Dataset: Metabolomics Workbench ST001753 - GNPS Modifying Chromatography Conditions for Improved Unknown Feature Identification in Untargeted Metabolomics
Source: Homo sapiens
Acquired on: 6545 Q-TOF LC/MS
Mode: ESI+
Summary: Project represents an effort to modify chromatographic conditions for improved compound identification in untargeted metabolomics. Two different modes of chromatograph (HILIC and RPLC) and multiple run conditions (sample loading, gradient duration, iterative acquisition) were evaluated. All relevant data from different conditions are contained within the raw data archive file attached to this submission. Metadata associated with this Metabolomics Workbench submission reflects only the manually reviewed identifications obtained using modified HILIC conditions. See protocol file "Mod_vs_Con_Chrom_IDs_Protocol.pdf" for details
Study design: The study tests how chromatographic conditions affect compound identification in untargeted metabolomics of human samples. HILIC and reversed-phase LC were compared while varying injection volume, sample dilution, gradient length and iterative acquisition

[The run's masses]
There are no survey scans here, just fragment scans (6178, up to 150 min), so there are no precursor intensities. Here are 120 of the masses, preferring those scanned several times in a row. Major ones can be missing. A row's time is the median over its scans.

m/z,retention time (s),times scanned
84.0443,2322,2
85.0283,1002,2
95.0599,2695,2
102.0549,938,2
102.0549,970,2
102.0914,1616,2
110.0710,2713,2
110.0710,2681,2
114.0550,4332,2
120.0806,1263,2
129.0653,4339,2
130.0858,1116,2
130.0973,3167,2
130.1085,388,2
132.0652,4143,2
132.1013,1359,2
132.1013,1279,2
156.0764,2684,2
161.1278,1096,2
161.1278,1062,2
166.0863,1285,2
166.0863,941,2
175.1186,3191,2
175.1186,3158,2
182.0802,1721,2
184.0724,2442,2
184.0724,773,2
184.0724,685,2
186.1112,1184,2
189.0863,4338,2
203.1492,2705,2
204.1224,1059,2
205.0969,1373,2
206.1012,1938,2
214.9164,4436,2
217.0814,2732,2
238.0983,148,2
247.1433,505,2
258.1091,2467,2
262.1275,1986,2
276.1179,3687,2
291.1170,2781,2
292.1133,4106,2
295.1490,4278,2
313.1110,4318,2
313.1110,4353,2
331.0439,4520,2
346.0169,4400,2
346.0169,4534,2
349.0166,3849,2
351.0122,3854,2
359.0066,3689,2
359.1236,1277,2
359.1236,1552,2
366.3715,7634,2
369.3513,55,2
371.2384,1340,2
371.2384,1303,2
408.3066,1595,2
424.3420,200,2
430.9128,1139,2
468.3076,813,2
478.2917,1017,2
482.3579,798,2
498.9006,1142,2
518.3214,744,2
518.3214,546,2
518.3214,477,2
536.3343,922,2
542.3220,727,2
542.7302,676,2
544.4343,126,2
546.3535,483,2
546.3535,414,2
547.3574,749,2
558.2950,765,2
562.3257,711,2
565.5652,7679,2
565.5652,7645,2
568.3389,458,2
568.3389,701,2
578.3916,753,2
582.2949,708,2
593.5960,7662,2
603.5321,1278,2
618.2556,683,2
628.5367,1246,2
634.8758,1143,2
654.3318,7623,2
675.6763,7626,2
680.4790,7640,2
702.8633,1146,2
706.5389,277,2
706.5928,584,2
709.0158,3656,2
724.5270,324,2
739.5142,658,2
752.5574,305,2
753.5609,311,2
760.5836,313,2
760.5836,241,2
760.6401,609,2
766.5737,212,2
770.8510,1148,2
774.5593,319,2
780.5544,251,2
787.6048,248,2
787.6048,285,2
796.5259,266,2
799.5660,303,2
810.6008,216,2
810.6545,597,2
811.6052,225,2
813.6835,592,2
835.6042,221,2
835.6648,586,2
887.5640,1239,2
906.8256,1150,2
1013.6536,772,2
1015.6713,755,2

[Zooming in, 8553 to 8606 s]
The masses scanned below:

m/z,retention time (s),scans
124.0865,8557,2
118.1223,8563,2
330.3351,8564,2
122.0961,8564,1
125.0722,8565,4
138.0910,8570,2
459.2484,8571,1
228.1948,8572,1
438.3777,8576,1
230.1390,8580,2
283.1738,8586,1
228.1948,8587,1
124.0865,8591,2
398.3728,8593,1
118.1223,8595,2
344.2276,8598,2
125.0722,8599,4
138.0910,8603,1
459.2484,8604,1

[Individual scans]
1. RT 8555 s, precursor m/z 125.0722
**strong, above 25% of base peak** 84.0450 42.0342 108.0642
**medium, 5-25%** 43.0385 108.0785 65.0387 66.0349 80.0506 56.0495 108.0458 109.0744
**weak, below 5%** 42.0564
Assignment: Mass differences fit CH3NO to 80.0506. By mass alone: 84.0450 C4H6NO+, 65.0387 C5H5+, 56.0495 C3H6N+, 42.0342 C2H4N+.

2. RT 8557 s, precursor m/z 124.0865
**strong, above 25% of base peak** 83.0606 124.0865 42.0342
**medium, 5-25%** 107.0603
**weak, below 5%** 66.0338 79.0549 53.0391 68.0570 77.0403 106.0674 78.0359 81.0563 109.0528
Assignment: The ion is C6H10N3+.
Assigned peaks:
- 124.0865: precursor
- 107.0603: C6H7N2+ loss of NH3
- 83.0606: C4H7N2+ loss of C2H3N
- 66.0338: C4H4N+ loss of C2H6N2
- 42.0342: C2H4N+ loss of C4H6N2

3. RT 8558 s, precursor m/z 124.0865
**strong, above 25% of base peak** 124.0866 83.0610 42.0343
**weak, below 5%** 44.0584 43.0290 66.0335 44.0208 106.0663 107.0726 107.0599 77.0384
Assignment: The ion is C6H10N3+.
Assigned peaks:
- 124.0866: precursor
- 83.0610: C4H7N2+ loss of C2H3N
- 66.0335: C4H4N+ loss of C2H6N2
- 42.0343: C2H4N+ loss of C4H6N2

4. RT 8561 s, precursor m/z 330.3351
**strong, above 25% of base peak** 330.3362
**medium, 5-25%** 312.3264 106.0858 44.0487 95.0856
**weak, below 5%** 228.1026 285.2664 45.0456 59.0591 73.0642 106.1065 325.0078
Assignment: Ion formula probably C20H44NO2+.
Assigned peaks:
- 330.3362: precursor
- 312.3264: C20H42NO+ loss of H2O
- 106.0858: C4H12NO2+
- 95.0856: C7H11+
- 73.0642: C4H9O+
- 44.0487: C2H6N+

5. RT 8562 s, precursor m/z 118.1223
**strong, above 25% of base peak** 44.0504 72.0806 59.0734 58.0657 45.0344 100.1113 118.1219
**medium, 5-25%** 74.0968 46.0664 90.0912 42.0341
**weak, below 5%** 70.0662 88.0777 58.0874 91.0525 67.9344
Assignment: N,N-Diethylethanolamine, C6H15NO, [M+H]+, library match (level 2). SMILES CCN(CC)CCO. Belongs to Organic nitrogen compounds / Organonitrogen compounds.
Assigned peaks:
- 118.1219: precursor
- 100.1113: C6H14N+ loss of H2O
- 74.0968: C4H12N+ loss of C2H4O
- 72.0806: C4H10N+ loss of C2H6O
- 58.0657: C3H8N+ loss of C3H8O
- 45.0344: C2H5O+ loss of C4H11N

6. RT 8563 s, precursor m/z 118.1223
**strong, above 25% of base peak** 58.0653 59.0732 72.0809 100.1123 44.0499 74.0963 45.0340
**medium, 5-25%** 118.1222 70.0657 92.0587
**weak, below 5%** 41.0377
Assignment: [M+H]+ of C6H15NO. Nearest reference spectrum N,N-Diethylethanolamine, CCN(CC)CCO; the fit is partial, so an isomer is as likely. (Organic nitrogen compounds / Organonitrogen compounds).
Assigned peaks:
- 118.1222: precursor
- 100.1123: C6H14N+ loss of H2O
- 74.0963: C4H12N+ loss of C2H4O
- 72.0809: C4H10N+ loss of C2H6O
- 70.0657: C4H8N+
- 58.0653: C3H8N+ loss of C3H8O
- 45.0340: C2H5O+ loss of C4H11N
- 44.0499: C2H6N+ loss of C4H10O

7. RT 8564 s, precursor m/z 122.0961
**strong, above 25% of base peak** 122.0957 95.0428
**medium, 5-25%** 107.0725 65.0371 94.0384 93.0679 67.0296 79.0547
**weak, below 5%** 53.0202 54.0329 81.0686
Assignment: Likely formula C8H11N ([M+H]+, ion C8H12N+).

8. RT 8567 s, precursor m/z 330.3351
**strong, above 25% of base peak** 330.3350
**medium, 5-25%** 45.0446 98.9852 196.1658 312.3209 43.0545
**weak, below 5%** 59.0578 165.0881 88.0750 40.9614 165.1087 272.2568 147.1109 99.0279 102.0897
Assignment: Ion formula probably C20H44NO2+.

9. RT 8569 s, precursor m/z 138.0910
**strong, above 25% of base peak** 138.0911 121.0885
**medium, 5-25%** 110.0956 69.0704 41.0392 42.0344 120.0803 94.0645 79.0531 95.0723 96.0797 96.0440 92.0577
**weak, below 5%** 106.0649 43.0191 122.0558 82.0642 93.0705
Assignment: Likely formula C8H11NO ([M+H]+, ion C8H12NO+).
Chance of each structure:
- 2,4,6-Trimethylpyridine 1-oxide, Cc1cc(C)[n+]([O-])c(C)c1 as [M+H]+ (0.25)
- 1-hydroxy-2,4,5-trimethylpyridin-1-ium, Cc1cc(C)[n+](O)cc1C as [M]+ (0.13)
- 1-hydroxy-2,3,6-trimethylpyridin-1-ium, Cc1ccc(C)[n+](O)c1C as [M]+ (0.09)
- 1-hydroxy-2,3,4-trimethylpyridin-1-ium, Cc1cc[n+](O)c(C)c1C as [M]+ (0.07)
- 2,3,5-trimethyl-1-oxidopyridin-1-ium, Cc1cc(C)c(C)[n+]([O-])c1 as [M+H]+ (0.04)
- something else (0.42)
Assigned peaks:
- 138.0911: precursor
- 121.0885: C8H11N+•
- 120.0803: C8H10N+ loss of H2O
- 110.0956: C7H12N+ loss of CO
- 106.0649: C7H8N+ loss of CH4O
- 96.0797: C6H10N+ loss of C2H2O
- 96.0440: C5H6NO+ loss of C3H6
- 94.0645: C6H8N+ loss of C2H4O
- 93.0705: C7H9+ loss of CH3NO
- 82.0642: C5H8N+ loss of C3H4O
- 79.0531: C6H7+ loss of C2H5NO
- 69.0704: C5H9+ loss of C3H3NO
- 42.0344: C2H4N+ loss of C6H8O
- 41.0392: C3H5+ loss of C5H7NO

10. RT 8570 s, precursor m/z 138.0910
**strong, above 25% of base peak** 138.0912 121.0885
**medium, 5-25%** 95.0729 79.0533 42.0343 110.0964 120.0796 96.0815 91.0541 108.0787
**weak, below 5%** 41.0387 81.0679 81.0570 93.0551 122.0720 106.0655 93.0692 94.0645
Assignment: Likely formula C8H11NO ([M+H]+, ion C8H12NO+).
Chance of each structure:
- 2,4,6-Trimethylpyridine 1-oxide, Cc1cc(C)[n+]([O-])c(C)c1 as [M+H]+ (0.25)
- 1-hydroxy-2,4,5-trimethylpyridin-1-ium, Cc1cc(C)[n+](O)cc1C as [M]+ (0.13)
- 1-hydroxy-2,3,6-trimethylpyridin-1-ium, Cc1ccc(C)[n+](O)c1C as [M]+ (0.09)
- 1-hydroxy-2,3,4-trimethylpyridin-1-ium, Cc1cc[n+](O)c(C)c1C as [M]+ (0.07)
- 2,3,5-trimethyl-1-oxidopyridin-1-ium, Cc1cc(C)c(C)[n+]([O-])c1 as [M+H]+ (0.04)
- something else (0.42)
Assigned peaks:
- 138.0912: precursor
- 121.0885: C8H11N+•
- 120.0796: C8H10N+ loss of H2O
- 110.0964: C7H12N+ loss of CO
- 106.0655: C7H8N+ loss of CH4O
- 96.0815: C6H10N+ loss of C2H2O
- 91.0541: C7H7+ loss of CH5NO
- 79.0533: C6H7+ loss of C2H5NO
- 42.0343: C2H4N+ loss of C6H8O
- 41.0387: C3H5+ loss of C5H7NO

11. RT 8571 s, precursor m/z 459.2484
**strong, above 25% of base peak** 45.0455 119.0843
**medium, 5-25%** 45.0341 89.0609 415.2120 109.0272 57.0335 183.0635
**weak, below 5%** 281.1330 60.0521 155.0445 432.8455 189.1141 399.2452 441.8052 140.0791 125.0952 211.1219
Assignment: Ranked ion formulas (unconfirmed): C25H35N2O6+ 0.17. By mass alone: 57.0335 C3H5O+, 45.0341 C2H5O+.

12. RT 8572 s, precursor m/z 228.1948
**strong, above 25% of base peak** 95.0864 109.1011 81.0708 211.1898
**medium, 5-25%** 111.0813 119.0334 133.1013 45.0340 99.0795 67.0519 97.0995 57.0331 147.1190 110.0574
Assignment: The ion is C13H26NO2+. This scan alone may not settle the call.

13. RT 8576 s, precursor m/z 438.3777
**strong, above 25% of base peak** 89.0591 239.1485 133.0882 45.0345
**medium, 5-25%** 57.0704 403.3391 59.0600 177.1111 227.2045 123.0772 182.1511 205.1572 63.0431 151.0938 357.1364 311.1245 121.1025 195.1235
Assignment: Ion formula probably C23H52NO6+. Likely class: Organooxygen compounds.
Assigned peaks:
- 403.3391: C23H47O5+ loss of H2O + NH3
- 239.1485: C10H23O6+
- 205.1572: C14H21O+
- 195.1235: C8H19O5+
- 63.0431: C2H7O2+
- 57.0704: C4H9+

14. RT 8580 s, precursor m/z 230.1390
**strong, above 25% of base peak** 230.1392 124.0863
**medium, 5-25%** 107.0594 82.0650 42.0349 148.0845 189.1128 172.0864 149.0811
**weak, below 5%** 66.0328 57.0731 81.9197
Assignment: The ion is C12H16N5+. Likely class: Diazines.
Assigned peaks:
- 230.1392: precursor
- 189.1128: C10H13N4+ loss of C2H3N
- 172.0864: C10H10N3+ loss of C2H6N2
- 149.0811: C7H9N4+ loss of C5H7N
- 124.0863: C6H10N3+
- 107.0594: C6H7N2+
- 82.0650: C5H8N+
- 66.0328: C4H4N+

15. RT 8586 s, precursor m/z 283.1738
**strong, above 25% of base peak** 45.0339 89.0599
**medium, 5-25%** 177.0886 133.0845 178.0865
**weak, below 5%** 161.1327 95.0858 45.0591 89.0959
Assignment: Best structure, with high confidence: Hexaethylene glycol, OCCOCCOCCOCCOCCOCCO (C12H26O7, [M+H]+). Likely class: Organooxygen compounds.
Chance of each structure for C12H26O7 [M+H]+:
- Hexaethylene glycol, OCCOCCOCCOCCOCCOCCO (0.96)
- something else (0.04)
Assigned peaks:
- 89.0599: C4H9O2+ (piece *CCOCCO)
- 45.0339: C2H5O+

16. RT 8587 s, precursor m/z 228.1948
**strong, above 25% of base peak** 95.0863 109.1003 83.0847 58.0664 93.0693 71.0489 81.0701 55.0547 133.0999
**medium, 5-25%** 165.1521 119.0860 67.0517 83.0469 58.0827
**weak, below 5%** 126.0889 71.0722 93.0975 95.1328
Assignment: The ion is C13H26NO2+.
Assigned peaks:
- 119.0860: C9H11+
- 109.1003: C8H13+
- 95.0863: C7H11+
- 93.0693: C7H9+
- 83.0847: C6H11+
- 81.0701: C6H9+
- 71.0489: C4H7O+
- 55.0547: C4H7+

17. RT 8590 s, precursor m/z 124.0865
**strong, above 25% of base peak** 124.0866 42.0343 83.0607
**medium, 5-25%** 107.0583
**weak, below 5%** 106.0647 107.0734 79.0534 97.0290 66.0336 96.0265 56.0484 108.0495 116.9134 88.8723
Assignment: The ion is C6H10N3+.
Assigned peaks:
- 124.0866: precursor
- 83.0607: C4H7N2+ loss of C2H3N
- 66.0336: C4H4N+ loss of C2H6N2
- 42.0343: C2H4N+ loss of C4H6N2

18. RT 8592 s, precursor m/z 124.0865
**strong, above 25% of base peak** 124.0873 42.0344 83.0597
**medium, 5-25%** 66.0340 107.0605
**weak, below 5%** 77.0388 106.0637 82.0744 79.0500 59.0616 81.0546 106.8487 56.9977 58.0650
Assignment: The ion is C6H10N3+.
Assigned peaks:
- 124.0873: precursor
- 107.0605: C6H7N2+ loss of NH3
- 83.0597: C4H7N2+ loss of C2H3N
- 66.0340: C4H4N+ loss of C2H6N2
- 42.0344: C2H4N+ loss of C4H6N2

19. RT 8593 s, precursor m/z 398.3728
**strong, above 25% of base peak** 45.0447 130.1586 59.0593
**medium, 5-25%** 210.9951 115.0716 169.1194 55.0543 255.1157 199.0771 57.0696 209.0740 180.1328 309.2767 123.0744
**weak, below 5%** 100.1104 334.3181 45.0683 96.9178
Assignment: Ranked ion formulas (unconfirmed): C23H48N3O2+ 0.24. By mass alone: 130.1586 C8H20N+, 59.0593 C2H7N2+, 57.0696 C4H9+, 55.0543 C4H7+.

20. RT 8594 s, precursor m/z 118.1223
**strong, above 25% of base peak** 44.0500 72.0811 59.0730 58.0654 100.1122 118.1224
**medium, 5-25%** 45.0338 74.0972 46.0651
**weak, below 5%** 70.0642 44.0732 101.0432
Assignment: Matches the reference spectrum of N,N-Diethylethanolamine. Formula C6H15NO, ion [M+H]+, structure CCN(CC)CCO. (Organic nitrogen compounds / Organonitrogen compounds).
Assigned peaks:
- 118.1224: precursor
- 100.1122: C6H14N+ loss of H2O
- 74.0972: C4H12N+ loss of C2H4O
- 72.0811: C4H10N+ loss of C2H6O
- 70.0642: C4H8N+
- 58.0654: C3H8N+ loss of C3H8O
- 46.0651: C2H8N+ loss of C4H8O
- 45.0338: C2H5O+ loss of C4H11N
- 44.0500: C2H6N+ loss of C4H10O

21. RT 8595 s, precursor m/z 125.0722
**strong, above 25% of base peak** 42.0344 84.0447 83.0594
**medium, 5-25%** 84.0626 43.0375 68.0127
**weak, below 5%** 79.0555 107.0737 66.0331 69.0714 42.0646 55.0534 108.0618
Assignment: The ion is C6H9N2O+.
Assigned peaks:
- 84.0447: C4H6NO+ loss of C2H3N
- 83.0594: C4H7N2+ loss of C2H2O
- 68.0127: C3H2NO+ loss of C3H7N
- 42.0344: C2H4N+ loss of C4H5NO

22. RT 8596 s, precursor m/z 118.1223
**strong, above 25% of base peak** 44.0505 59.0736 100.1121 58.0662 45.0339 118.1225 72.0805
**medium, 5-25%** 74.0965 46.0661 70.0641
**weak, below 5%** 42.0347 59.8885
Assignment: [M+H]+ of N,N-Diethylethanolamine (C6H15NO); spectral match. CCN(CC)CCO. Compound class: Organic nitrogen compounds > Organonitrogen compounds.
Assigned peaks:
- 118.1225: precursor
- 100.1121: C6H14N+ loss of H2O
- 74.0965: C4H12N+ loss of C2H4O
- 72.0805: C4H10N+ loss of C2H6O
- 70.0641: C4H8N+
- 45.0339: C2H5O+ loss of C4H11N

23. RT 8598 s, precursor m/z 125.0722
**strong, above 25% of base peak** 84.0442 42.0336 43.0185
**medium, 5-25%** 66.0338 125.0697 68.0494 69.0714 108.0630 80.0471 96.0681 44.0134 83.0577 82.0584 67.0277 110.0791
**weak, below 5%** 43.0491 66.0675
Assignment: The ion is C6H9N2O+.
Assigned peaks:
- 125.0697: precursor
- 84.0442: C4H6NO+ loss of C2H3N
- 68.0494: C4H6N+ loss of C2H3NO
- 66.0338: C4H4N+ loss of C2H5NO
- 44.0134: CH2NO+ loss of C5H7N
- 43.0185: C2H3O+ loss of C4H6N2
- 42.0336: C2H4N+ loss of C4H5NO

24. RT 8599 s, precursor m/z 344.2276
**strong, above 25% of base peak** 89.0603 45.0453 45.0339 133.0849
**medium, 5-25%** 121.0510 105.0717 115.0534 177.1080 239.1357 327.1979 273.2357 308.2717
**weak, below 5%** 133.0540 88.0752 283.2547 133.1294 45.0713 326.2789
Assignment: Best structure, with high confidence: heptaethylene glycol, OCCOCCOCCOCCOCCOCCOCCO (C14H30O8, [M+NH4]+). Likely class: Organooxygen compounds.
Chance of each structure for C14H30O8 [M+NH4]+:
- heptaethylene glycol, OCCOCCOCCOCCOCCOCCOCCO (0.96)
- something else (0.04)
Assigned peaks:
- 133.0849: C6H13O3+ (piece *CCOCCOCCO)
- 115.0534: C9H7+
- 89.0603: C4H9O2+ (piece *CCOCCO)
- 45.0339: C2H5O+

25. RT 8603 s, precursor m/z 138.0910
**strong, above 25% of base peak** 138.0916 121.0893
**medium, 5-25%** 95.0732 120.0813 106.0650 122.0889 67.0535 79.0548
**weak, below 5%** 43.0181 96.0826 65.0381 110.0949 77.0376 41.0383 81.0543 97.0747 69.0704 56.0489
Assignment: Likely formula C8H11NO ([M+H]+, ion C8H12NO+).
Chance of each structure:
- 2,4,6-Trimethylpyridine 1-oxide, Cc1cc(C)[n+]([O-])c(C)c1 as [M+H]+ (0.25)
- 1-hydroxy-2,4,5-trimethylpyridin-1-ium, Cc1cc(C)[n+](O)cc1C as [M]+ (0.13)
- 1-hydroxy-2,3,6-trimethylpyridin-1-ium, Cc1ccc(C)[n+](O)c1C as [M]+ (0.09)
- 1-hydroxy-2,3,4-trimethylpyridin-1-ium, Cc1cc[n+](O)c(C)c1C as [M]+ (0.07)
- 2,3,5-trimethyl-1-oxidopyridin-1-ium, Cc1cc(C)c(C)[n+]([O-])c1 as [M+H]+ (0.04)
- something else (0.42)
Assigned peaks:
- 138.0916: precursor
- 121.0893: C8H11N+•
- 120.0813: C8H10N+ loss of H2O
- 106.0650: C7H8N+ loss of CH4O
- 79.0548: C6H7+ loss of C2H5NO
- 77.0376: C6H5+ loss of C2H7NO
- 69.0704: C5H9+ loss of C3H3NO
- 67.0535: C5H7+ loss of C3H5NO
- 65.0381: C5H5+ loss of C3H7NO
- 56.0489: C3H6N+ loss of C5H6O
- 43.0181: C2H3O+ loss of C6H9N
- 41.0383: C3H5+ loss of C5H7NO

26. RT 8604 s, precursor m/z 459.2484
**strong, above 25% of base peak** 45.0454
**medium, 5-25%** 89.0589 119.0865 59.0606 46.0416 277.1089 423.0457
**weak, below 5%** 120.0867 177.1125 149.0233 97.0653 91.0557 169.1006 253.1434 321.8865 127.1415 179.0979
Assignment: By mass alone: 89.0589 C4H9O2+, 59.0606 C2H7N2+.

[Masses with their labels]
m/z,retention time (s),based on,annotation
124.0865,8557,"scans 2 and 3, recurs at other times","C6H10N3+ (perhaps background, or a peak's tail)"
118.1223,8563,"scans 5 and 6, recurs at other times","putatively N,N-Diethylethanolamine, C6H15NO [M+H]+, usually a lab contaminant (perhaps background, or a peak's tail)"
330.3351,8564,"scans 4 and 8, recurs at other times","tentatively C20H44NO2+ (perhaps background, or a peak's tail)"
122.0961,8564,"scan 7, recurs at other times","probably C8H11N [M+H]+ (perhaps background, or a peak's tail)"
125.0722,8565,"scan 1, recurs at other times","not assigned (perhaps background, or a peak's tail)"
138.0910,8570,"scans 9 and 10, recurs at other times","probably C8H11NO [M+H]+ (perhaps background, or a peak's tail)"
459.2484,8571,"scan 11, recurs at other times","not assigned (perhaps background, or a peak's tail)"
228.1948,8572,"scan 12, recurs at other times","probably C13H26NO2+ (perhaps background, or a peak's tail)"
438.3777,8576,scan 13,tentatively C23H52NO6+
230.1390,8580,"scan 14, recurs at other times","C12H16N5+ (perhaps background, or a peak's tail)"
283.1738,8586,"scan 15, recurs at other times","Hexaethylene glycol, C12H26O7 [M+H]+, usually a lab contaminant (perhaps background, or a peak's tail)"
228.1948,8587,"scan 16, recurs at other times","C13H26NO2+ (perhaps background, or a peak's tail)"
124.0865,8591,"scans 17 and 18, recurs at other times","C6H10N3+ (perhaps background, or a peak's tail)"
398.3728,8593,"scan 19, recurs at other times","not assigned (perhaps background, or a peak's tail)"
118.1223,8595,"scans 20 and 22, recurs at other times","putatively N,N-Diethylethanolamine, C6H15NO [M+H]+, usually a lab contaminant (perhaps background, or a peak's tail)"
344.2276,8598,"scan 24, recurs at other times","heptaethylene glycol, C14H30O8 [M+NH4]+, usually a lab contaminant (perhaps background, or a peak's tail)"
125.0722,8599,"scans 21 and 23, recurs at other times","C6H9N2O+ (perhaps background, or a peak's tail)"
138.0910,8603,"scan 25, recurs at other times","probably C8H11NO [M+H]+ (perhaps background, or a peak's tail)"
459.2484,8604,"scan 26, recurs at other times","not assigned (perhaps background, or a peak's tail)"